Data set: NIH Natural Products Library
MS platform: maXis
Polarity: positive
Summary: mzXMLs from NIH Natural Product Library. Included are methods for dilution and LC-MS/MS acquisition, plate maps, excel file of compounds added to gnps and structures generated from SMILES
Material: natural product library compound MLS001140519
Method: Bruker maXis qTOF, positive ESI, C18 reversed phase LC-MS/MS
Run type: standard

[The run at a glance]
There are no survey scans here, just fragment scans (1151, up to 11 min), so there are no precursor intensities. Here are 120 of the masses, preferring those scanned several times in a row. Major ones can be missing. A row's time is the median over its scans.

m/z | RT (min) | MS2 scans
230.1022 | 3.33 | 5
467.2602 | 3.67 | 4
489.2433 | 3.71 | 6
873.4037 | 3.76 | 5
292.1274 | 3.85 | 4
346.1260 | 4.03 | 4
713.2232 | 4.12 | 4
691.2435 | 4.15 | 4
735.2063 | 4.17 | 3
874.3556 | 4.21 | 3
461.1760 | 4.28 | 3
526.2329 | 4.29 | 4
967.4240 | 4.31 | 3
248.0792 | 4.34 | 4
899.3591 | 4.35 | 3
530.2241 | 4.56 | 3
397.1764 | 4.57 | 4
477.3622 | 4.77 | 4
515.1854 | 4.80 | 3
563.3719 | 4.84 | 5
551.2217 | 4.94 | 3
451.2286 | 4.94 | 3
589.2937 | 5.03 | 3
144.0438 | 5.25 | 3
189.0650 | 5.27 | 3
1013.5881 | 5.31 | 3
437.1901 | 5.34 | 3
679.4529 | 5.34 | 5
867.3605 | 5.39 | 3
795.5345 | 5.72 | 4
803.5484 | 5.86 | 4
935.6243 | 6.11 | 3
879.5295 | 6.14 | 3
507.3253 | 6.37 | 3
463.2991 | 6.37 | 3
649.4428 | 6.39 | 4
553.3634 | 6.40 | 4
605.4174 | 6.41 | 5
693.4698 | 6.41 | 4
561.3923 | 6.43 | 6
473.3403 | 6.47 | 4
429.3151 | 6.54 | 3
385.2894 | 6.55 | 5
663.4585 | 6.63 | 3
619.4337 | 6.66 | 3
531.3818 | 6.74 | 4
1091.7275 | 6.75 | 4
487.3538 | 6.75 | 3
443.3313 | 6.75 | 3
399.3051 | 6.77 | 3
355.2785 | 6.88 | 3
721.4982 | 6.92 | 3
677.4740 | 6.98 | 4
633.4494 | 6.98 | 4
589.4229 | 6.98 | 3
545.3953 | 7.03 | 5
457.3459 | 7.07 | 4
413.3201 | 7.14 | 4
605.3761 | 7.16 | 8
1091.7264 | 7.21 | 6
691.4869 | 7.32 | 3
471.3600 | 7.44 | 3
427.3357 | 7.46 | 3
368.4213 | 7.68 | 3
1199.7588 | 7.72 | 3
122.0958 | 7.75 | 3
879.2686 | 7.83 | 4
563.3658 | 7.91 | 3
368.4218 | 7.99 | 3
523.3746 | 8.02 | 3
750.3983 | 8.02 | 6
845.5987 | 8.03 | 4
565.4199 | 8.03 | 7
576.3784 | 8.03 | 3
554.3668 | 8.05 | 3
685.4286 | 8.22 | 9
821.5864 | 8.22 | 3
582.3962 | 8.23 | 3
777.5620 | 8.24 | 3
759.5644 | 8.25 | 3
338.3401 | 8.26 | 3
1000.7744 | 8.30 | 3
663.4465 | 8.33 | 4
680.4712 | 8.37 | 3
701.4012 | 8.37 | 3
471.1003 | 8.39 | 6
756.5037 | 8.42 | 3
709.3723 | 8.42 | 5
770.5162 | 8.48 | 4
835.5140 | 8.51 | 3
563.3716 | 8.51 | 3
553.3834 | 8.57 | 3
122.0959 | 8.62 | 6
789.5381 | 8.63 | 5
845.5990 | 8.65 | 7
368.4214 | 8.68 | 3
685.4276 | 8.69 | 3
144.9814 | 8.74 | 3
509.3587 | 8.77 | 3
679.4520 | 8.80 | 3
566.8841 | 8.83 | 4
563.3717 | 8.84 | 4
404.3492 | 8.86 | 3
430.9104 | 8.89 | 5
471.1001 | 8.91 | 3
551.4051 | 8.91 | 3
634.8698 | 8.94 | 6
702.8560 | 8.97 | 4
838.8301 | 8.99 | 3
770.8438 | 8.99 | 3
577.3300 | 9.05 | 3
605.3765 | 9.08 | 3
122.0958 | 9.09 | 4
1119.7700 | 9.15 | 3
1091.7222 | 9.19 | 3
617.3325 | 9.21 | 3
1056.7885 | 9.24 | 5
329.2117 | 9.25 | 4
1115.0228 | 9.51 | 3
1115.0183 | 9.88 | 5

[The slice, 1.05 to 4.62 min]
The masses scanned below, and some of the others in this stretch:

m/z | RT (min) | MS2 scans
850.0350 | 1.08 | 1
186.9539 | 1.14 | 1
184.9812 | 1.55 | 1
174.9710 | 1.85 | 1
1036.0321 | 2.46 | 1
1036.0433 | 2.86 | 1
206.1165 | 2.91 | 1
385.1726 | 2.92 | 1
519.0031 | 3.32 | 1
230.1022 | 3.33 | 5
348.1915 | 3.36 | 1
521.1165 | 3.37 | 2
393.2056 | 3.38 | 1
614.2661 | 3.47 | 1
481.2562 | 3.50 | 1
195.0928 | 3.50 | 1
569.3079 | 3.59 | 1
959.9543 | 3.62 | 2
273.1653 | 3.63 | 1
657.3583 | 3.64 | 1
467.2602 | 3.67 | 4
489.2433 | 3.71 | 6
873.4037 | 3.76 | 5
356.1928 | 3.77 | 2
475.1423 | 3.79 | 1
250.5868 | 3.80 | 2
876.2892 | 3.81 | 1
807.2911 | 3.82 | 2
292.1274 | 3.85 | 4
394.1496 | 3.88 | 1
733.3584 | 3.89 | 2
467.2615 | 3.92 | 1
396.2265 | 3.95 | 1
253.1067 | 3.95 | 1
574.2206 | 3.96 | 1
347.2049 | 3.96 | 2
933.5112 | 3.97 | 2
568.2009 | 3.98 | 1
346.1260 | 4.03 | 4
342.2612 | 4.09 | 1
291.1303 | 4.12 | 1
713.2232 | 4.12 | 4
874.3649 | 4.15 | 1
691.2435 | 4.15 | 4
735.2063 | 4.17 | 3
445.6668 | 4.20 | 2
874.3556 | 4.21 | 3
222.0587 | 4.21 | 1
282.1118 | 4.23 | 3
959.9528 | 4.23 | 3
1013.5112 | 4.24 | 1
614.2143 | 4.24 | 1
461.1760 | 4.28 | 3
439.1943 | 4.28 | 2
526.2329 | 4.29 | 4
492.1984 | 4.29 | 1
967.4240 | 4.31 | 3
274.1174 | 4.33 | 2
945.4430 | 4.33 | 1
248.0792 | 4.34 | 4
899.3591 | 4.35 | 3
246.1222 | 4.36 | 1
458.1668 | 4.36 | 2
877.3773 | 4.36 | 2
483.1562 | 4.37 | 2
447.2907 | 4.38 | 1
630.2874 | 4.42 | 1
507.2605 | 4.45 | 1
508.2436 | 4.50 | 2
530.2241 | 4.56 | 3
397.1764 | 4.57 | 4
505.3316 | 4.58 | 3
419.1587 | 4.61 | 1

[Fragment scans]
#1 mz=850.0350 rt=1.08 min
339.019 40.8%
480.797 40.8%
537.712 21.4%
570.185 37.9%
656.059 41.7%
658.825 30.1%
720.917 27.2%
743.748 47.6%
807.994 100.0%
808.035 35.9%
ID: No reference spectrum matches. No confident formula. Neutral losses: C2H2O to 808.035, C3H6 to 807.994.

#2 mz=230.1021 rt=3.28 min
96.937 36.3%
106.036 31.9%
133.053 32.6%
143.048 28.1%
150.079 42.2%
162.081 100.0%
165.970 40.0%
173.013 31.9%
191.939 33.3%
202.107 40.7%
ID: Ion C11H12N5O+, likely [M+H]+ of C11H11N5O; structure open. A better scan would help confirm this. Confidence 0.77.
Candidates for C11H11N5O [M+H]+, with the chance of each: Cn1cnc2c(NCc3ccco3)ncnc21 (0.14); not listed (0.86)
Peaks: 202.107 C10H12N5+ (CO lost); 150.079 C6H8N5+ (C5H4O lost)

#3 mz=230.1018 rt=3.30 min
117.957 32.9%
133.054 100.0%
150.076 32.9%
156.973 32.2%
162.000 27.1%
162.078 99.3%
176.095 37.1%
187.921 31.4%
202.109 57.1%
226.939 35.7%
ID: [M+H]+ of C11H11N5O, probably Cn1cnc2c(NCc3ccco3)ncnc21. Confidence 0.71.
Candidates for C11H11N5O [M+H]+, with the chance of each: Cn1cnc2c(NCc3ccco3)ncnc21 (0.71); not listed (0.29)
Peaks: 202.109 C10H12N5+ (CO lost); 176.095 C8H10N5+ (C3H2O lost); 162.078 C7H8N5+ (C4H4O lost); 150.076 C6H8N5+ (C5H4O lost)

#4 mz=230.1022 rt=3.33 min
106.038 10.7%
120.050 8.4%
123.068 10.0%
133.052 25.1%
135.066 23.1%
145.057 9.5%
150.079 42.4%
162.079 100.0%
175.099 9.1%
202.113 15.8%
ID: Ion C11H12N5O+, likely [M+H]+ of C11H11N5O; structure open. Confidence 0.78.
Candidates for C11H11N5O [M+H]+, with the chance of each: Cn1cnc2c(NCc3ccco3)ncnc21 (0.18); not listed (0.82)
Peaks: 175.099 C9H11N4+ (C2HNO lost); 162.079 C7H8N5+ (C4H4O lost); 150.079 C6H8N5+ (C5H4O lost); 135.066 C6H7N4+ (C5H5NO lost); 133.052 C6H5N4+ (C5H7NO lost); 123.068 C5H7N4+

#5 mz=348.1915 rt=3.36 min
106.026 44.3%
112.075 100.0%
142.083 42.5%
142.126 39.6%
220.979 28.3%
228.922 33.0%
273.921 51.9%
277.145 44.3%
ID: Best ion formula, uncertain: C21H27NNaO2+. This ion alone may not settle the call. Confidence 0.52.
Peaks: 142.083 C5H13NNaO2+; 106.026 C4H5NNaO+

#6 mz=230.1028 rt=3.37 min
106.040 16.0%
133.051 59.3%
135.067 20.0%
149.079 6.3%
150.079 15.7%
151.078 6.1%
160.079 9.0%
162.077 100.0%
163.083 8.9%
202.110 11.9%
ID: Ion C11H12N5O+, likely [M+H]+ of C11H11N5O; structure open. Confidence 0.79.
Candidates for C11H11N5O [M+H]+, with the chance of each: Cn1cnc2c(NCc3ccco3)ncnc21 (0.18); not listed (0.82)
Peaks: 202.110 C10H12N5+ (CO lost); 162.077 C7H8N5+ (C4H4O lost); 135.067 C6H7N4+ (C5H5NO lost); 133.051 C6H5N4+ (C5H7NO lost); 106.040 C5H4N3+

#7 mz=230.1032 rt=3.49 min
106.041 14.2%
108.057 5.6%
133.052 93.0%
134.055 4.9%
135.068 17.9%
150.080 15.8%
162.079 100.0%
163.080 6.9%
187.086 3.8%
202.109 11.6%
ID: Best ion formula, uncertain: C11H12N5O+. Confidence 0.82. Likely class: Imidazopyrimidines.
Peaks: 202.109 C10H12N5+ (CO lost); 162.079 C7H8N5+ (C4H4O lost); 135.068 C6H7N4+ (C5H5NO lost); 133.052 C6H5N4+ (C5H7NO lost); 106.041 C5H4N3+

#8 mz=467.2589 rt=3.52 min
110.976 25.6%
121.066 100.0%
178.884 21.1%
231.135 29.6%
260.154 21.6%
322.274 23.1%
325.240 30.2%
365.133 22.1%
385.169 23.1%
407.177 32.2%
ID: Tentatively COc1ccc(CNC(=O)C(Cc2ccccc2)NC(=O)C2CCN(C(=O)C(C)N)CC2)cc1 or a related isomer (C26H34N4O4, [M+H]+). A better scan would help confirm this. Confidence 0.65.
Candidates for C26H34N4O4 [M+H]+, with the chance of each: COc1ccc(CNC(=O)C(Cc2ccccc2)NC(=O)C2CCN(C(=O)C(C)N)CC2)cc1 (0.28); COc1ccccc1CNC(=O)C(C)NC(=O)C1CCN(C(=O)C(N)Cc2ccccc2)CC1 (0.03); not listed (0.69)
Peaks: 231.135 C10H19N2O4+; 121.066 C8H9O+

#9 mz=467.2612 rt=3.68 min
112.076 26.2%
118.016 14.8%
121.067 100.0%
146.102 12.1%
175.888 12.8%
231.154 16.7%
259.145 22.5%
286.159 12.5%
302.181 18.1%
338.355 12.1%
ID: [M+H]+ of C26H34N4O4; probably COc1ccc(CNC(=O)C(Cc2ccccc2)NC(=O)C2CCN(C(=O)C(C)N)CC2)cc1 or a near isomer. Confidence 0.74.
Candidates for C26H34N4O4 [M+H]+, with the chance of each: COc1ccc(CNC(=O)C(Cc2ccccc2)NC(=O)C2CCN(C(=O)C(C)N)CC2)cc1 (0.45); COc1ccccc1CNC(=O)C(C)NC(=O)C1CCN(C(=O)C(N)Cc2ccccc2)CC1 (0.05); not listed (0.50)
Peaks: 286.159 C21H20N+; 259.145 C15H19N2O2+; 121.067 C8H9O+; 112.076 C6H10NO+

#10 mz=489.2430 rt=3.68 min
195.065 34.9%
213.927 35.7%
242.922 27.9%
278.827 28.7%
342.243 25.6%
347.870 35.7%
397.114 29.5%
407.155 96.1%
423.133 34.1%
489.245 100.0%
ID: Appears at about the same time as scan 9, and together they fit one molecule, C26H34N4O4, as [M+H]+ there and [M+Na]+ here. That would make the ion C26H34N4NaO4+.

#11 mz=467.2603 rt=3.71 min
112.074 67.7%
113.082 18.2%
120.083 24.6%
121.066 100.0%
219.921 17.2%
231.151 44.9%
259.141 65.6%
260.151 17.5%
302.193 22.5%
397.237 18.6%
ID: Tentatively COc1ccc(CNC(=O)C(Cc2ccccc2)NC(=O)C2CCN(C(=O)C(C)N)CC2)cc1 or a related isomer (C26H34N4O4, [M+H]+). A better scan would help confirm this. Confidence 0.69.
Candidates for C26H34N4O4 [M+H]+, with the chance of each: COc1ccc(CNC(=O)C(Cc2ccccc2)NC(=O)C2CCN(C(=O)C(C)N)CC2)cc1 (0.28); COc1ccccc1CNC(=O)C(C)NC(=O)C1CCN(C(=O)C(N)Cc2ccccc2)CC1 (0.03); not listed (0.69)
Peaks: 302.193 C22H24N+; 259.141 C10H19N4O4+; 231.151 C14H19N2O+; 121.066 C8H9O+; 120.083 C8H10N+; 113.082 C4H9N4+

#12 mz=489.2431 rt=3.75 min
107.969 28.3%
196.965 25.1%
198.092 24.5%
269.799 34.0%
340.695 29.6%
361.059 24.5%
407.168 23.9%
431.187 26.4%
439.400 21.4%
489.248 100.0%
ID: Appears at about the same time as scan 9, and the two masses fit one molecule, C26H34N4O4, as [M+H]+ there and [M+Na]+ here. The ion is then C26H34N4NaO4+.

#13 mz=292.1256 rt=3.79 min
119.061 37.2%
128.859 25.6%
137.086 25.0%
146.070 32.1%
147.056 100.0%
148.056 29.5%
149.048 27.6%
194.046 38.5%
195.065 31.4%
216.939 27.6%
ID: Ion C14H18N3O4+, likely [M+H]+ of C14H17N3O4; structure open. A better scan would help confirm this. Confidence 0.71.
Candidates for C14H17N3O4 [M+H]+, with the chance of each: CC(C)C(NC(=O)N1CC(=O)Nc2ccccc21)C(=O)O (0.16); not listed (0.84)
Peaks: 195.065 C10H11O4+ (C4H7N3 lost); 194.046 C9H8NO4+ (C5H10N2 lost); 147.056 C8H7N2O+; 146.070 C8H8N3+; 119.061 C7H7N2+

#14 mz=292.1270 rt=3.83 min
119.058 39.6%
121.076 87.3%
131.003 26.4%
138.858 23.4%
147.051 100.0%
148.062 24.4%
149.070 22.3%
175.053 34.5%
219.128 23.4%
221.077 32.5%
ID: Ion C14H18N3O4+, likely [M+H]+ of C14H17N3O4; structure open. A better scan would help confirm this. Confidence 0.73.
Candidates for C14H17N3O4 [M+H]+, with the chance of each: CC(C)C(NC(=O)N1CC(=O)Nc2ccccc21)C(=O)O (0.16); not listed (0.84)
Peaks: 149.070 C8H9N2O+; 148.062 C5H10NO4+; 121.076 C7H9N2+

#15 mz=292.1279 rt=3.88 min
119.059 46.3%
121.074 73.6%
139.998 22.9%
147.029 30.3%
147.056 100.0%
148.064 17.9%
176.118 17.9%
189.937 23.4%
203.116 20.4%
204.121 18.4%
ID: Ion C14H18N3O4+, likely [M+H]+ of C14H17N3O4; structure open. A better scan would help confirm this. Confidence 0.75.
Candidates for C14H17N3O4 [M+H]+, with the chance of each: CC(C)C(NC(=O)N1CC(=O)Nc2ccccc21)C(=O)O (0.16); not listed (0.84)
Peaks: 176.118 C10H14N3+; 147.056 C8H7N2O+

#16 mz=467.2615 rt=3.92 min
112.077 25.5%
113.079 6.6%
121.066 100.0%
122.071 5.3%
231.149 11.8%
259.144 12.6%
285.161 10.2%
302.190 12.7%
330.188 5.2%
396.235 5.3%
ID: The ion is C26H35N4O4+. Confidence 1.00. Likely class: Carboxylic acids and derivatives.
Peaks: 330.188 C23H24NO+; 231.149 C14H19N2O+; 121.066 C8H9O+; 112.077 C6H10NO+

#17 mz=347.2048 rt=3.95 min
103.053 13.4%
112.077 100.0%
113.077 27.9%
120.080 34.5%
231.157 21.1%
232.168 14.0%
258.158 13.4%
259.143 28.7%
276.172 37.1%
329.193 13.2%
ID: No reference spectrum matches. Ranked ion formulas (unconfirmed): C18H27N4O3+, score 0.10.

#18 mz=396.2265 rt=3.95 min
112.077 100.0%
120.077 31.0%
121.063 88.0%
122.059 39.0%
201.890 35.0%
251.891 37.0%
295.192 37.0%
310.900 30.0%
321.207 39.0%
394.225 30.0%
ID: Ion C23H30N3O3+, likely [M+H]+ of C23H29N3O3; structure open. Confidence 0.76.
Candidates for C23H29N3O3 [M+H]+, with the chance of each: COc1ccc(CNC(=O)C(Cc2ccccc2)NC(=O)C2CCNCC2)cc1 (0.13); COc1ccc(CNC(=O)C2CCN(C(=O)C(N)Cc3ccccc3)CC2)cc1 (0.07); not listed (0.80)
Peaks: 122.059 C7H8NO+; 120.077 C3H10N3O2+; 112.077 C6H10NO+

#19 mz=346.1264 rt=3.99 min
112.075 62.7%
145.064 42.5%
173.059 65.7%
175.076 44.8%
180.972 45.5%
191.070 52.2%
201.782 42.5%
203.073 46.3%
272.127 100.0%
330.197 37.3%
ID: Best ion formula, uncertain: C18H20NO6+.

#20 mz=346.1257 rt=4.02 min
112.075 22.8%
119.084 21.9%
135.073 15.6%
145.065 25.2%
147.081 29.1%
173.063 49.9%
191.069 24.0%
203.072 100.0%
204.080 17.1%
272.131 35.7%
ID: [M+H]+ of C18H19NO6; probably 1-{[(4-ethyl-2-oxo-2H-chromen-7-yl)oxy]acetyl}-proline, CCc1cc(=O)oc2cc(OCC(=O)N3CCCC3C(=O)O)ccc12 or a near isomer. Confidence 0.74. Likely class: Carboxylic acids and derivatives.
Candidates for C18H19NO6 [M+H]+, with the chance of each: 1-{[(4-ethyl-2-oxo-2H-chromen-7-yl)oxy]acetyl}-proline, CCc1cc(=O)oc2cc(OCC(=O)N3CCCC3C(=O)O)ccc12 (0.47); not listed (0.53)
Peaks: 272.131 C16H18NO3+ (C2H2O3 lost); 204.080 C15H10N+; 203.072 C12H11O3+; 191.069 C11H11O3+; 147.081 C10H11O+; 145.065 C10H9O+; 119.084 C9H11+; 112.075 C6H10NO+

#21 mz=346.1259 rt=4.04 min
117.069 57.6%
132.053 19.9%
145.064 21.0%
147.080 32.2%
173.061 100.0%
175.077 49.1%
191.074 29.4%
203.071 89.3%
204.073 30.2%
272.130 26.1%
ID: C18H19NO6, [M+H]+: 1-{[(4-ethyl-2-oxo-2H-chromen-7-yl)oxy]acetyl}-L-proline or an isomer (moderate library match). CCc1cc(=O)oc2cc(OCC(=O)N3CCCC3C(=O)O)ccc12. Belongs to Carboxylic acids and derivatives.
Peaks: 272.130 C16H18NO3+ (C2H2O3 lost); 203.071 C12H11O3+; 175.077 C11H11O2+; 173.061 C11H9O2+; 147.080 C10H11O+; 145.064 C10H9O+; 117.069 C9H9+

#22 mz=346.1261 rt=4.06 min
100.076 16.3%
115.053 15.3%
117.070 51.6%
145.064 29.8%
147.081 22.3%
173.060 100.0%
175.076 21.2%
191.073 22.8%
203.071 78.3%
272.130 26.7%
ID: Tentative: 1-{[(4-ethyl-2-oxo-2H-chromen-7-yl)oxy]acetyl}-L-proline (C18H19NO6, [M+H]+), c1(OCC(=O)N2CCCC2C(=O)O)ccc2c(CC)cc(=O)oc2c1, or a close isomer. Belongs to Organic acids and derivatives > Carboxylic acids and derivatives.
Peaks: 272.130 C16H18NO3+ (C2H2O3 lost); 203.071 C12H11O3+; 175.076 C11H11O2+; 173.060 C11H9O2+; 147.081 C10H11O+; 145.064 C10H9O+; 117.070 C9H9+; 115.053 C9H7+; 100.076 C5H10NO+

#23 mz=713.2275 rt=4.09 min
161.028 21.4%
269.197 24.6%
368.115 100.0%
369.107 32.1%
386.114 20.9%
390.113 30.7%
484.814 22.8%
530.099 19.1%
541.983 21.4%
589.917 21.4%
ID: Tentatively 1-{[(4-ethyl-2-oxo-2H-chromen-7-yl)oxy]acetyl}-proline, CCc1cc(=O)oc2cc(OCC(=O)N3CCCC3C(=O)O)ccc12 (C18H19NO6, [2M+Na]+). Confidence 0.69. Likely class: Carboxylic acids and derivatives. This ion alone may not settle the call.

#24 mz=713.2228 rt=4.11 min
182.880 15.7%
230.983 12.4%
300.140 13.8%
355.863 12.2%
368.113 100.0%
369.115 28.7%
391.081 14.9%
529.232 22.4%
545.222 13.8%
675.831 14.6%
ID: Tentatively 1-{[(4-ethyl-2-oxo-2H-chromen-7-yl)oxy]acetyl}-proline, CCc1cc(=O)oc2cc(OCC(=O)N3CCCC3C(=O)O)ccc12 (C18H19NO6, [2M+Na]+). This ion alone may not settle the call. Confidence 0.61.

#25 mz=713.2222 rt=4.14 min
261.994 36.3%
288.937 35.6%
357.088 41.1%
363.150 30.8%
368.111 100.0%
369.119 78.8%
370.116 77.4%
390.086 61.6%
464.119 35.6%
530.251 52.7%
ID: Best ion formula, uncertain: C36H38N2NaO12+. This ion alone may not settle the call. Confidence 0.60.

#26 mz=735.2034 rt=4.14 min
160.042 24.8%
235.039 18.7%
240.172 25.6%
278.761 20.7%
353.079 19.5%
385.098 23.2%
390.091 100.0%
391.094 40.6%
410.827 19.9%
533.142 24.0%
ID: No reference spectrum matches. Ranked ion formulas (unconfirmed): C41H35O13+, score 0.11.

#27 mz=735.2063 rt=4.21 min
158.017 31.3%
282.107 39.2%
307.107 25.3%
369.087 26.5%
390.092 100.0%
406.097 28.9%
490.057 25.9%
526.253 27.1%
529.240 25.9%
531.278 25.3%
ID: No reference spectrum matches. Ranked ion formulas (unconfirmed): C32H40NaO18+, score 0.12.

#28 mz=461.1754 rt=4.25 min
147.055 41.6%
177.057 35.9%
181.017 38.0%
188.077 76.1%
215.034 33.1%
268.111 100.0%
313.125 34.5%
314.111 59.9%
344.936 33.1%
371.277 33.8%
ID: [M+Na]+ of C23H26N4O5; probably CC(C)C(NC(=O)N1CC(=O)Nc2ccccc21)C(=O)NC(Cc1ccccc1)C(=O)O or a near isomer. Confidence 0.70. Likely class: Carboxylic acids and derivatives. This ion alone may not settle the call.
Peaks: 147.055 C8H7N2O+

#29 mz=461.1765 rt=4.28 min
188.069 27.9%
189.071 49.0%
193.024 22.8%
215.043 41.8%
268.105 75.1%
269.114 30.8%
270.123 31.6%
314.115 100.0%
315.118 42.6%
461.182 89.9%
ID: Tentatively CC(C)C(NC(=O)N1CC(=O)Nc2ccccc21)C(=O)NC(Cc1ccccc1)C(=O)O or a related isomer (C23H26N4O5, [M+Na]+). Confidence 0.69. Likely class: Carboxylic acids and derivatives. This ion alone may not settle the call.
Peaks: 461.182 precursor; 268.105 C13H15N3NaO2+; 189.071 C15H9+

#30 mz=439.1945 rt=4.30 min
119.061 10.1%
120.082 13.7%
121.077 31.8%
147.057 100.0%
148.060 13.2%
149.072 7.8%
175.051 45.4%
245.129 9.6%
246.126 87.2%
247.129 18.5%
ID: Comes out with scan 28, and the two masses fit one molecule, C23H26N4O5, as [M+Na]+ there and [M+H]+ here. [M+H]+ of C23H26N4O5; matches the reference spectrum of CC(C)C(NC(=O)N1CC(=O)Nc2ccccc21)C(=O)NC(Cc1ccccc1)C(=O)O. (Organic acids and derivatives > Carboxylic acids and derivatives).
Peaks: 245.129 C14H17N2O2+; 175.051 C9H7N2O2+; 149.072 C8H9N2O+; 147.057 C8H7N2O+; 121.077 C7H9N2+; 120.082 C8H10N+ phenylalanine immonium; 119.061 C7H7N2+

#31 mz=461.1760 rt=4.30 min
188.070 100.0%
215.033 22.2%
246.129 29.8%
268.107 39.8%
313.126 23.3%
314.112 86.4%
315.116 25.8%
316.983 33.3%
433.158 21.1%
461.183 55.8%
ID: Tentatively CC(C)C(NC(=O)N1CC(=O)Nc2ccccc21)C(=O)NC(Cc1ccccc1)C(=O)O or a related isomer (C23H26N4O5, [M+Na]+). Confidence 0.56.
Candidates for C23H26N4O5 [M+Na]+, with the chance of each: CC(C)C(NC(=O)N1CC(=O)Nc2ccccc21)C(=O)NC(Cc1ccccc1)C(=O)O (0.45); not listed (0.55)

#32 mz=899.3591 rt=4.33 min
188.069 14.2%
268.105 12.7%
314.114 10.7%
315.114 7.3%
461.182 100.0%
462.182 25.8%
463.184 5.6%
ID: Appears at about the same time as scan 28, and the two masses fit one molecule, C23H26N4O5, as [M+Na]+ there and [2M+Na]+ here. Tentatively CC(C)C(NC(=O)N1CC(=O)Nc2ccccc21)C(=O)NC(Cc1ccccc1)C(=O)O or a related isomer (C23H26N4O5, [2M+Na]+). This ion alone may not settle the call. Confidence 0.58.

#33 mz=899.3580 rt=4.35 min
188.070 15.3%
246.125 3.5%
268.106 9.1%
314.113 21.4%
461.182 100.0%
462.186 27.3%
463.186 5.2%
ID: Comes out with scan 28, and together they fit one molecule, C23H26N4O5, as [M+Na]+ there and [2M+Na]+ here. The ion is then C46H52N8NaO10+.

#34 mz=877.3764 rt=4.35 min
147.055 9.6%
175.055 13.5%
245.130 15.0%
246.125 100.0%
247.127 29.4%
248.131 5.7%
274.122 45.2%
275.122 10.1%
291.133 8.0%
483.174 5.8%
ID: Best ion formula, uncertain: C46H53N8O10+. This ion alone may not settle the call. Confidence 0.54.
Peaks: 246.125 C13H16N3O2+; 147.055 C8H7N2O+

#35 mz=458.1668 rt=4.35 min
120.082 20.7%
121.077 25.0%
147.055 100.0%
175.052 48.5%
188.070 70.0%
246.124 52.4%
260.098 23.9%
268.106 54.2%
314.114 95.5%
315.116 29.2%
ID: Best ion formula, uncertain: C24H25N3NaO5+. This ion alone may not settle the call. Confidence 0.50.
Peaks: 147.055 C8H7N2O+; 121.077 C7H9N2+; 120.082 C8H10N+

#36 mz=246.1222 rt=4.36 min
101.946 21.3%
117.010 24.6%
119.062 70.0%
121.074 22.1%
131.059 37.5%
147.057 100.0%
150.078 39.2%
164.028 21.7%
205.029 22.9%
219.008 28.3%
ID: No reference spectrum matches. Ranked ion formulas (unconfirmed): C13H16N3O2+, score 0.25.

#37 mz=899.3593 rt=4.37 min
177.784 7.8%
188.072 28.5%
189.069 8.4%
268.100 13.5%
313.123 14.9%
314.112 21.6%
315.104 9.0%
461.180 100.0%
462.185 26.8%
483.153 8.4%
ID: Appears at about the same time as scan 28, and together they fit one molecule, C23H26N4O5, as [M+Na]+ there and [2M+Na]+ here. Tentatively CC(C)C(NC(=O)N1CC(=O)Nc2ccccc21)C(=O)NC(Cc1ccccc1)C(=O)O or a related isomer (C23H26N4O5, [2M+Na]+). Confidence 0.63. Likely class: Carboxylic acids and derivatives. This ion alone may not settle the call.
Peaks: 188.072 C11H10NO2+

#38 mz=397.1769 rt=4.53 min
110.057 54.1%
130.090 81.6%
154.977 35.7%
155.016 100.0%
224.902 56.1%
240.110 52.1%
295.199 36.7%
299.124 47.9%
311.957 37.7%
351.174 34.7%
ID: Best ion formula, uncertain: C22H25N2O5+. A better scan would help confirm this. Some main peaks are unassigned, so the spectrum may be mixed.

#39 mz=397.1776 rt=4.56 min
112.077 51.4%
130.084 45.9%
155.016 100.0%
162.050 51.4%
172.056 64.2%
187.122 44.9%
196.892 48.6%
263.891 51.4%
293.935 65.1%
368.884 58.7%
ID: Best ion formula, uncertain: C22H25N2O5+. A better scan would help confirm this. Some main peaks are unassigned, so the spectrum may be mixed.

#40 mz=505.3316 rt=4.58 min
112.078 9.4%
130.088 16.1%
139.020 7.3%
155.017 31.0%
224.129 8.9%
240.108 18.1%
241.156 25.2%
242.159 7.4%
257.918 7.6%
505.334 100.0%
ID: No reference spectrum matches. No confident formula. Low-mass fragments fit 112.078 C6H10NO+.

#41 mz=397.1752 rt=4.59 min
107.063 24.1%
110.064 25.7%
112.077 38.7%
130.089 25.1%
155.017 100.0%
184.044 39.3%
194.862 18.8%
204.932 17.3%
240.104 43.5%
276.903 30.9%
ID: Best ion formula, uncertain: C22H25N2O5+. A better scan would help confirm this. Some main peaks are unassigned, so the spectrum may be mixed.

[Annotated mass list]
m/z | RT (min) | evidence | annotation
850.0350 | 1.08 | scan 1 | unknown
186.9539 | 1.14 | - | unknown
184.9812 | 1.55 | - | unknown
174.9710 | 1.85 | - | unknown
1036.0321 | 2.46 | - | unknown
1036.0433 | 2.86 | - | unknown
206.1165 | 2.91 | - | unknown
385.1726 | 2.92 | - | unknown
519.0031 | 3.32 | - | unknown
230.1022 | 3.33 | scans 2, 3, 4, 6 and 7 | likely Cn1cnc2c(NCc3ccco3)ncnc21, C11H11N5O [M+H]+
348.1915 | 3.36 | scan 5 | tentatively C21H27NNaO2+
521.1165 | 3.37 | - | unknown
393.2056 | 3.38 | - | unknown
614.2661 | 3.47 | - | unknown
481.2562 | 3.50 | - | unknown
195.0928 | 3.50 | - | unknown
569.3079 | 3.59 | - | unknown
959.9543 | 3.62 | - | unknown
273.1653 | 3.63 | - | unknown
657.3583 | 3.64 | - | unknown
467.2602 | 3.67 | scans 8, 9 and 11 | likely COc1ccc(CNC(=O)C(Cc2ccccc2)NC(=O)C2CCN(C(=O)C(C)N)CC2)cc1 or an isomer, C26H34N4O4 [M+H]+
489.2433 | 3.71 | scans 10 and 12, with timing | probably [M+Na]+ of the molecule that gives 467.2602 (C26H34N4O4)
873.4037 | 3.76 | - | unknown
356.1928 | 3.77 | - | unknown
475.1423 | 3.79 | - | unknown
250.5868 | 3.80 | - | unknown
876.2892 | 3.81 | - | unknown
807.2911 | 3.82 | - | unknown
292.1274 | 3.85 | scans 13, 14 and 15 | probably C14H17N3O4 [M+H]+
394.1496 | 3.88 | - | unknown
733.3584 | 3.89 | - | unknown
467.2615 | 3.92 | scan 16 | C26H35N4O4+
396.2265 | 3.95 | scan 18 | probably C23H29N3O3 [M+H]+
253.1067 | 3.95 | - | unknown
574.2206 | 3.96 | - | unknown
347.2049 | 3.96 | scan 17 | unknown
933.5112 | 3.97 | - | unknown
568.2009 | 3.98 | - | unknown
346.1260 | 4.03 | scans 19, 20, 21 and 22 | likely 1-{[(4-ethyl-2-oxo-2H-chromen-7-yl)oxy]acetyl}-proline or an isomer, C18H19NO6 [M+H]+
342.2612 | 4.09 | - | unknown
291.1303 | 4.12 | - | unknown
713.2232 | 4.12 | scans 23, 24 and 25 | tentatively 1-{[(4-ethyl-2-oxo-2H-chromen-7-yl)oxy]acetyl}-proline, C18H19NO6 [2M+Na]+
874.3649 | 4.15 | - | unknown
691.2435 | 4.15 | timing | probably [2M+H]+ of the molecule that gives 713.2232 (C18H19NO6)
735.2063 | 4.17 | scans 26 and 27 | unknown
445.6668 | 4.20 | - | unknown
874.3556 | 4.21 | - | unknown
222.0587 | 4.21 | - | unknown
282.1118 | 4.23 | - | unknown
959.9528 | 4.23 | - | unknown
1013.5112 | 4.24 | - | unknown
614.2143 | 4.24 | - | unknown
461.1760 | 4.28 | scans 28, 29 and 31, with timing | probably [M+Na]+ of the molecule that gives 439.1943 (C23H26N4O5)
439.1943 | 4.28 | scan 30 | putatively CC(C)C(NC(=O)N1CC(=O)Nc2ccccc21)C(=O)NC(Cc1ccccc1)C(=O)O, C23H26N4O5 [M+H]+
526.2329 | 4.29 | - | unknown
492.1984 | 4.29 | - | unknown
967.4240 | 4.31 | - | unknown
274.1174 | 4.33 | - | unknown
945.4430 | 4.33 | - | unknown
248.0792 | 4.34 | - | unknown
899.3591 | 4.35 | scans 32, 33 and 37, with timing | probably [2M+Na]+ of the molecule that gives 439.1943 (C23H26N4O5)
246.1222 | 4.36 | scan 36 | unknown
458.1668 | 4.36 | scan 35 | tentatively C24H25N3NaO5+
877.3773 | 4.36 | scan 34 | tentatively C46H53N8O10+
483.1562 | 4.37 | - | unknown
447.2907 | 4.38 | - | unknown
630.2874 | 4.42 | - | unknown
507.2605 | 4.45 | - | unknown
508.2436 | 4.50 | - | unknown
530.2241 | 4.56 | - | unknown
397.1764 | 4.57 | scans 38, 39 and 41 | tentatively C22H25N2O5+ (the spectrum may be mixed)
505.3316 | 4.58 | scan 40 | unknown
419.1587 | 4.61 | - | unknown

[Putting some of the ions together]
- At 3.67 min, 2 masses probably come from one molecule, likely COc1ccc(CNC(=O)C(Cc2ccccc2)NC(=O)C2CCN(C(=O)C(C)N)CC2)cc1 or an isomer (C26H34N4O4): 467.2602 [M+H]+ and 489.2433 [M+Na]+.
- At 4.12 min, 2 masses probably come from one molecule, tentatively 1-{[(4-ethyl-2-oxo-2H-chromen-7-yl)oxy]acetyl}-proline (C18H19NO6): 713.2232 [2M+Na]+ and 691.2435 [2M+H]+.
- At 4.28 min, 3 masses probably come from one molecule, putatively CC(C)C(NC(=O)N1CC(=O)Nc2ccccc21)C(=O)NC(Cc1ccccc1)C(=O)O (C23H26N4O5): 439.1943 [M+H]+, 461.1760 [M+Na]+ and 899.3591 [2M+Na]+.